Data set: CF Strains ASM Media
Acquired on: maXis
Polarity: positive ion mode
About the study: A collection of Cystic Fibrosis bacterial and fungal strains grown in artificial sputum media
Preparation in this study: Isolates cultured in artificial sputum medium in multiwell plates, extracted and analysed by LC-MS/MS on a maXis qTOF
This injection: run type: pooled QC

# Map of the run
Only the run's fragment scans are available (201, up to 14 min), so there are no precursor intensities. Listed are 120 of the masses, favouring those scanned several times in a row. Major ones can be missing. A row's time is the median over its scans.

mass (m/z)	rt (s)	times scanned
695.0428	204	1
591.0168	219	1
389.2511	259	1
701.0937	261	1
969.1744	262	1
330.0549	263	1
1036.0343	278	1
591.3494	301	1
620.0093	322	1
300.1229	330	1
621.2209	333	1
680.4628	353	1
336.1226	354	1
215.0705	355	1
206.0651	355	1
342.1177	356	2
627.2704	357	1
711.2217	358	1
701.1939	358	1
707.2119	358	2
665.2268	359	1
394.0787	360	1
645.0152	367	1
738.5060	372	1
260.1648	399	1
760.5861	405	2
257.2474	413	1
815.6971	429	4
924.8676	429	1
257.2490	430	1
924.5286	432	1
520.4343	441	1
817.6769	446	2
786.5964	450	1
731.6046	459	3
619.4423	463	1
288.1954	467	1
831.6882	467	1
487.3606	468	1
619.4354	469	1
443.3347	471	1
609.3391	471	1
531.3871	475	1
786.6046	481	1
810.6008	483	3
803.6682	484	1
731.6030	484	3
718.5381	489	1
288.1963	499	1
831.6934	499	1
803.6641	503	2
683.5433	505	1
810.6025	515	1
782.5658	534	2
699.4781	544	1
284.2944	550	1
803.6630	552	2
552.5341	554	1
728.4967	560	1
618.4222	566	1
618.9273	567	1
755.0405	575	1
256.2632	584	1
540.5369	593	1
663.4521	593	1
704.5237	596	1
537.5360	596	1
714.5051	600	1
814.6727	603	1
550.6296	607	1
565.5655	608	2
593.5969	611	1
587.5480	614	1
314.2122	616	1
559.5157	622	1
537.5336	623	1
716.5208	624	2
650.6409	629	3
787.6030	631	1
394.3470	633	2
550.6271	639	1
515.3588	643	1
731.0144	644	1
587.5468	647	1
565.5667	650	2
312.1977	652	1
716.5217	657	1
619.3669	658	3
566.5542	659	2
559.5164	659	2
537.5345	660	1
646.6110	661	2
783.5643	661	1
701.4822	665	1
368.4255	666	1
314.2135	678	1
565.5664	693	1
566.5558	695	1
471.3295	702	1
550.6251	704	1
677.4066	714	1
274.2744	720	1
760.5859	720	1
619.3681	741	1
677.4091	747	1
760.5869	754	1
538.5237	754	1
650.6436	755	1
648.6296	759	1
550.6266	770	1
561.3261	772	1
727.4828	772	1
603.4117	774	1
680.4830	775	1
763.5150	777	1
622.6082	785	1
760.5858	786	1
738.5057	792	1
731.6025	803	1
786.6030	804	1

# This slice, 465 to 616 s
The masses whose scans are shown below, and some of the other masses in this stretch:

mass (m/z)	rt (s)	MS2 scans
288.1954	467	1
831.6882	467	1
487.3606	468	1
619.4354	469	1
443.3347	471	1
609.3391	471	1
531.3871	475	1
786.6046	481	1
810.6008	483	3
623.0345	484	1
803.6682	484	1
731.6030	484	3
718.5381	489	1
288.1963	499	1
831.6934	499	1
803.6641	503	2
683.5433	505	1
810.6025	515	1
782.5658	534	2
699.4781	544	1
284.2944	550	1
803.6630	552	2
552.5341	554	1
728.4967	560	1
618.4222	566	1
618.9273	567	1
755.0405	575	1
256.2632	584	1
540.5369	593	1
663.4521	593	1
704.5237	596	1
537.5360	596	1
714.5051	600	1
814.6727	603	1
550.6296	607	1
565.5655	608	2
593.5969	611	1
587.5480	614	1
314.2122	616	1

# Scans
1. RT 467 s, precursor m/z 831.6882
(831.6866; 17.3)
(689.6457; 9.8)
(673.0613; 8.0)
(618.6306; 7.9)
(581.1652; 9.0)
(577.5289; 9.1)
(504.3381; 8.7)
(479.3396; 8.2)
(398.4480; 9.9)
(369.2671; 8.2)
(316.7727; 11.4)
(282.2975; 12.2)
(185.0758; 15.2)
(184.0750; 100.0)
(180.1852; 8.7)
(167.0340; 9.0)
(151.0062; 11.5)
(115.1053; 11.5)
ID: Tentative composition C47H96N2O7P+. This scan alone may not settle the call.

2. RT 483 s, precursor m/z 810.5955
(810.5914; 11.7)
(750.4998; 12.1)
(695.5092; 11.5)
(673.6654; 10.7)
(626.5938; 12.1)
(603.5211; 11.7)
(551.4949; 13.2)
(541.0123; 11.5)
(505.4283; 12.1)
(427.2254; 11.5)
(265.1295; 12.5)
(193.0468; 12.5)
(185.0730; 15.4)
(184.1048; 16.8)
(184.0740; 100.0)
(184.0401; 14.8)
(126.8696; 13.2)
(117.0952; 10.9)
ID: A weak lead: PC 38:4, C46H84NO8P, [M+H]+. This scan alone may not settle the call.

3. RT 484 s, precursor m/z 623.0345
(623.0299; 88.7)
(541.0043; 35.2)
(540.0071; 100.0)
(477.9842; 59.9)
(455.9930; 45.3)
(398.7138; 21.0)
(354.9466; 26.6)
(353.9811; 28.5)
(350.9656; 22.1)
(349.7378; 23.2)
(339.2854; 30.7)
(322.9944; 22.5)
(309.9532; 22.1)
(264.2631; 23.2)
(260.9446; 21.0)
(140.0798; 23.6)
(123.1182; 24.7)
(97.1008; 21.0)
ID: Small ions: 123.1182 C9H15+, 97.1008 C7H13+.

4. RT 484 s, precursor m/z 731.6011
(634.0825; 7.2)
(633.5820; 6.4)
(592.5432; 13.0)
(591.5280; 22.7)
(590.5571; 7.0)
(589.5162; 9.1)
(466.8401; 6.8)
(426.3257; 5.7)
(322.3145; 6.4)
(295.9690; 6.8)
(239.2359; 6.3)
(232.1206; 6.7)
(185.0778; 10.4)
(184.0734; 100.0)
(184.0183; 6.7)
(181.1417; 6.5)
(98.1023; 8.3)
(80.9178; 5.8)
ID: Tentative composition C41H84N2O6P+.

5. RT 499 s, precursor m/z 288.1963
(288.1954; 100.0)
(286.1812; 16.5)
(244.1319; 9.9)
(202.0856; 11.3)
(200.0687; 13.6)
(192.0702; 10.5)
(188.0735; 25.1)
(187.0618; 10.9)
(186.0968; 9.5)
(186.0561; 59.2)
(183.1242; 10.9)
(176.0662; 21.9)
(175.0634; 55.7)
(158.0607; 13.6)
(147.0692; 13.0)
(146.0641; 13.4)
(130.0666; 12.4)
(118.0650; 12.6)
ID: Assigned product ions: 158.0607 C10H8NO+, 118.0650 C8H8N+. The ion is C18H26NO2+.

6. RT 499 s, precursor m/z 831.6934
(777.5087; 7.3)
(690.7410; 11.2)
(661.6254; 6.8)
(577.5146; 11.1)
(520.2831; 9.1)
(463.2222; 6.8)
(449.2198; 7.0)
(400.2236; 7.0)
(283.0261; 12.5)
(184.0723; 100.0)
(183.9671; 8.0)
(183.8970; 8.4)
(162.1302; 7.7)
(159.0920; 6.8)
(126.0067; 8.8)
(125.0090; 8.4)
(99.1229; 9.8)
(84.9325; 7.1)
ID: Fragments: 400.2236 C20H35NO5P+, 184.0723 C5H15NO4P+. A weak lead: SM 42:0;O4, C47H97N2O8P, [M+H-H2O]+.

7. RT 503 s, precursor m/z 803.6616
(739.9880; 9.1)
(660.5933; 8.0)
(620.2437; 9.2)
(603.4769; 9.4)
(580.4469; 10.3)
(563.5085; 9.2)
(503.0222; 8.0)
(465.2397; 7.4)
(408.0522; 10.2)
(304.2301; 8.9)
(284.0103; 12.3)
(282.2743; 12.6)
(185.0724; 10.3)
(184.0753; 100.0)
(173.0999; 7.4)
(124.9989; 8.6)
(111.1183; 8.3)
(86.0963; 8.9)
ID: Tentative composition C45H92N2O7P+.

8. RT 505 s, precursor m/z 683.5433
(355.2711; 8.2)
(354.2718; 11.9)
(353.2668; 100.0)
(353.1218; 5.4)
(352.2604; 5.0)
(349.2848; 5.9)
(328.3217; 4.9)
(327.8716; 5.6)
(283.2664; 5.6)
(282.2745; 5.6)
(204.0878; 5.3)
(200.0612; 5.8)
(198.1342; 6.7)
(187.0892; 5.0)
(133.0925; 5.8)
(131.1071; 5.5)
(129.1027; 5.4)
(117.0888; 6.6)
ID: The ion is C38H76NaO8+. This scan alone may not settle the call.

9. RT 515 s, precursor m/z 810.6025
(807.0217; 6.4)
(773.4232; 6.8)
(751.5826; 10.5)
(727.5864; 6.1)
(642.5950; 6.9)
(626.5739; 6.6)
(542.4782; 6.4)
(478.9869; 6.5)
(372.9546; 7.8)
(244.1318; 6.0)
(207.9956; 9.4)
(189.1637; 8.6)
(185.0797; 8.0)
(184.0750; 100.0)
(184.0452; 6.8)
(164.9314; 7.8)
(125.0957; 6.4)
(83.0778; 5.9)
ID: Probably PC 38:4, C46H84NO8P, as [M+H]+.

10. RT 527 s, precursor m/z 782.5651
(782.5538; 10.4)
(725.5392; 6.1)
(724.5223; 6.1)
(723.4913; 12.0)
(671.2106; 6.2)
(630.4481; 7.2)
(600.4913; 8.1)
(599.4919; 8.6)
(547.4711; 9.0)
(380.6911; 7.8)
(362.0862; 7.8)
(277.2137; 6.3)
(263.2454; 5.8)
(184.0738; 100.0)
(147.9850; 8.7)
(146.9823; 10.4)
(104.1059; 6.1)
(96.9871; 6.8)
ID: Fragments: 723.4913 C41H72O8P+, 547.4711 C35H63O4+, 184.0738 C5H15NO4P+. Tentative composition C44H81NO8P+. Likely class: Glycerophospholipids.

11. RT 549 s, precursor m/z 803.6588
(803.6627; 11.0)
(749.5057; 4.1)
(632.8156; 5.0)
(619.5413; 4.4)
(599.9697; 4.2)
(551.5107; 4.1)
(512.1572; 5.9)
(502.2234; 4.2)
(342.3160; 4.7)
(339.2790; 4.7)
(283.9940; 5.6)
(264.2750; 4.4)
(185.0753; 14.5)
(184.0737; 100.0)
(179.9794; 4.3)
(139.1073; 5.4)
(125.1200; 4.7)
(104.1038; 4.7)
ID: Tentative composition C45H92N2O7P+. This scan alone may not settle the call.

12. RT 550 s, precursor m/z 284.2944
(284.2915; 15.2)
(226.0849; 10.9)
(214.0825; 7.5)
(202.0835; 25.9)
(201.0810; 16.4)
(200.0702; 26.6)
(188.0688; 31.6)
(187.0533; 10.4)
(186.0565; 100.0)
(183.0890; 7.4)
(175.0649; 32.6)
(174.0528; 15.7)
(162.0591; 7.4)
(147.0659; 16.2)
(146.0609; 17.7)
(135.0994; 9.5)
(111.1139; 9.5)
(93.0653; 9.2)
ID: Tentative composition C18H38NO+. This scan alone may not settle the call. Some main peaks are unassigned, so the spectrum may be mixed.

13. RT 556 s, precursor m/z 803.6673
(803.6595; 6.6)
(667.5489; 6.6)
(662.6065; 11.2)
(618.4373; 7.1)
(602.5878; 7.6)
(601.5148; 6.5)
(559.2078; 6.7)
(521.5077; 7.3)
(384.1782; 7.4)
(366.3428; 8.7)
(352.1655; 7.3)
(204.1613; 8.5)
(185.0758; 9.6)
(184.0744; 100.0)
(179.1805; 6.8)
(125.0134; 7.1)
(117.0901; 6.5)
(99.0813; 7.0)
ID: Tentative composition C45H92N2O7P+.

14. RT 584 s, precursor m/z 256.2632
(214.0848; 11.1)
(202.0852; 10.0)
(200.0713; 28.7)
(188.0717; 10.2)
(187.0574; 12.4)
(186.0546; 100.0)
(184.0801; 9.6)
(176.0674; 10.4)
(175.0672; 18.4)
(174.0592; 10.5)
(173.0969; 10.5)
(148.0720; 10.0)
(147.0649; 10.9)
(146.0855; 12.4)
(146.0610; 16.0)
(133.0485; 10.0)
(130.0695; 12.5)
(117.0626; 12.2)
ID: Tentative composition C16H34NO+. Some main peaks are unassigned, so the spectrum may be mixed.

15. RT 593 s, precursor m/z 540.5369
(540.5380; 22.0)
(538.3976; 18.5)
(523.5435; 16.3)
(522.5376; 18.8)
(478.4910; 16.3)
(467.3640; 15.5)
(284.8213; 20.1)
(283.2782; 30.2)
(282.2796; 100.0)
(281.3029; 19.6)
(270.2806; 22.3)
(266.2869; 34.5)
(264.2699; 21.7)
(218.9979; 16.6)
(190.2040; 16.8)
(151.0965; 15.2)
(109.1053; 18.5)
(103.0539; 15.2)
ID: Tentative composition C34H70NO3+. This scan alone may not settle the call. Some main peaks are unassigned, so the spectrum may be mixed.

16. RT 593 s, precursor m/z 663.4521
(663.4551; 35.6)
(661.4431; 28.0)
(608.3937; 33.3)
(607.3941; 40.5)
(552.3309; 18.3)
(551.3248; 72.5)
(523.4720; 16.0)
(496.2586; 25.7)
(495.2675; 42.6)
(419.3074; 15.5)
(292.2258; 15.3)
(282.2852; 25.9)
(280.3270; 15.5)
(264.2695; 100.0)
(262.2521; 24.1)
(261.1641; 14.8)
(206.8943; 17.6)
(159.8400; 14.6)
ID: Tentative composition C42H64O4P+. Some main peaks are unassigned, so the spectrum may be mixed.

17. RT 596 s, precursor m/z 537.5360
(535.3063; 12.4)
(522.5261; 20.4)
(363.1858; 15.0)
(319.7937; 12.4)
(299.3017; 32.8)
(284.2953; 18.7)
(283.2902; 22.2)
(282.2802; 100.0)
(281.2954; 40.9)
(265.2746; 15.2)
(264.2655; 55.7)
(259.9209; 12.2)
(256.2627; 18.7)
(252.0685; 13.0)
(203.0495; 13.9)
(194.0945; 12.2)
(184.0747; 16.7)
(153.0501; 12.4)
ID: Tentative composition C34H69N2O2+.

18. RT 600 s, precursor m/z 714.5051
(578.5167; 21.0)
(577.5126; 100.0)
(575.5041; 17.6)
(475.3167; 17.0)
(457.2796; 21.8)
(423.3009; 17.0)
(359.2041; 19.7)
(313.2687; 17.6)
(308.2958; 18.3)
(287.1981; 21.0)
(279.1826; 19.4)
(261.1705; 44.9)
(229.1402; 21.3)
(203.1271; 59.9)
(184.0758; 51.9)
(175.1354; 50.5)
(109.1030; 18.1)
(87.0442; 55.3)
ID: Fragments: 575.5041 C37H67O4+, 308.2958 C20H38NO+, 261.1705 C13H25O5+, 203.1271 C10H19O4+, 184.0758 C12H10NO+, 87.0442 C4H7O2+. Tentative composition C39H73NO8P+.

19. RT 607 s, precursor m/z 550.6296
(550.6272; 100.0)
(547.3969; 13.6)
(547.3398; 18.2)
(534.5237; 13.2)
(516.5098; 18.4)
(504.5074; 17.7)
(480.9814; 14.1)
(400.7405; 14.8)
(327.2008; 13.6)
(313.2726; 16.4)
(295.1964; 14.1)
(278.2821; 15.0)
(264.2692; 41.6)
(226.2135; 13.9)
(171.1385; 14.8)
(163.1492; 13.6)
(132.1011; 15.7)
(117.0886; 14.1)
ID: Tentative composition C38H80N+. Some main peaks are unassigned, so the spectrum may be mixed.

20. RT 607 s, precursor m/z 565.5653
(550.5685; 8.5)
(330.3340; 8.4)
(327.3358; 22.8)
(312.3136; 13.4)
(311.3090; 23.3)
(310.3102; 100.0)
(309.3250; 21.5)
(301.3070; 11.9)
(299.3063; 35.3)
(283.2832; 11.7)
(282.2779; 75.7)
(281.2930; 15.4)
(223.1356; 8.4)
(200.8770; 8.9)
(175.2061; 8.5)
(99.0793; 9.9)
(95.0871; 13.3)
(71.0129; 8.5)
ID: Tentative composition C36H73N2O2+.
Structure candidates for C36H72N2O2 [M+H]+, most likely first: N-[2-(hexadecanoylamino)ethyl]octadecanamide, CCCCCCCCCCCCCCCCCC(=O)NCCNC(=O)CCCCCCCCCCCCCCC 38%; N-[4-(hexadecanoylamino)butyl]hexadecanamide, CCCCCCCCCCCCCCCC(=O)NCCCCNC(=O)CCCCCCCCCCCCCCC 6%; something else 56%

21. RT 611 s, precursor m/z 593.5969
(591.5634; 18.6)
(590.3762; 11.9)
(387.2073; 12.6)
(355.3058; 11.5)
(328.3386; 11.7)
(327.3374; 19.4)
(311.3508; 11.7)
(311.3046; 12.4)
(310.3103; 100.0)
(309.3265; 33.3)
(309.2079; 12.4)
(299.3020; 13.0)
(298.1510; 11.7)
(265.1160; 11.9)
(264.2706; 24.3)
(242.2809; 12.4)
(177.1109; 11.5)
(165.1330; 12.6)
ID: Ion C38H77N2O2+, likely [M+H]+ of C38H76N2O2; structure open.

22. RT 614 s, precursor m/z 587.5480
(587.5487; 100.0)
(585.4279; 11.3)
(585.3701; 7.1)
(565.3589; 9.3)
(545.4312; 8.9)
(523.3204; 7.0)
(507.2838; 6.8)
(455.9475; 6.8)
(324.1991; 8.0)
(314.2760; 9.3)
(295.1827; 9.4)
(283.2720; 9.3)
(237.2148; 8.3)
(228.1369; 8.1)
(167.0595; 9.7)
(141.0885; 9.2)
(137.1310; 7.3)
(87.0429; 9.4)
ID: Tentative composition C36H72N2NaO2+. Another ion of the same compound would help confirm this.

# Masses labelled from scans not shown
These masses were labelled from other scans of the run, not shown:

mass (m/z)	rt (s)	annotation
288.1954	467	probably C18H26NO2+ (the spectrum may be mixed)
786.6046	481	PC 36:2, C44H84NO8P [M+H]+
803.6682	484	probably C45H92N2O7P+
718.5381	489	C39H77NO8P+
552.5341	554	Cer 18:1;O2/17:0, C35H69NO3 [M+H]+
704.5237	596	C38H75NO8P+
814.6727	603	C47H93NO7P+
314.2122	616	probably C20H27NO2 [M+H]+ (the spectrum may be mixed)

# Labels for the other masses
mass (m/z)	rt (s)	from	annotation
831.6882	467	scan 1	tentatively C47H96N2O7P+
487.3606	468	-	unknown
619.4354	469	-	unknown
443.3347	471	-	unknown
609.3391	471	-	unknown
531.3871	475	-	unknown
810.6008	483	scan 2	tentatively PC 38:4, C46H84NO8P [M+H]+
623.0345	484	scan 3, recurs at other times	unknown (perhaps background, or a peak's tail)
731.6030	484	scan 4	tentatively C41H84N2O6P+
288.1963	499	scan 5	probably C18H26NO2+
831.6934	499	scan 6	tentatively SM 42:0;O4, C47H97N2O8P [M+H-H2O]+
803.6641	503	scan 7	tentatively C45H92N2O7P+
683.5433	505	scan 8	probably C38H76NaO8+
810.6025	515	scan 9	likely PC 38:4, C46H84NO8P [M+H]+
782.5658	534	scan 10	tentatively C44H81NO8P+
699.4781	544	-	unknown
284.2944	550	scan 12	tentatively C18H38NO+ (the spectrum may be mixed)
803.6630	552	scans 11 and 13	tentatively C45H92N2O7P+
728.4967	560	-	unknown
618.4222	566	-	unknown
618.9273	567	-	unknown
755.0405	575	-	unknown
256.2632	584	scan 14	tentatively C16H34NO+ (the spectrum may be mixed)
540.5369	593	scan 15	tentatively C34H70NO3+ (the spectrum may be mixed)
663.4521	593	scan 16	tentatively C42H64O4P+ (the spectrum may be mixed)
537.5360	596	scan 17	tentatively C34H69N2O2+
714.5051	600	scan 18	tentatively C39H73NO8P+
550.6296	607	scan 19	tentatively C38H80N+ (the spectrum may be mixed)
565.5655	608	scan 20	tentatively C36H73N2O2+
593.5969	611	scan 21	probably C38H76N2O2 [M+H]+
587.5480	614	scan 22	tentatively C36H72N2NaO2+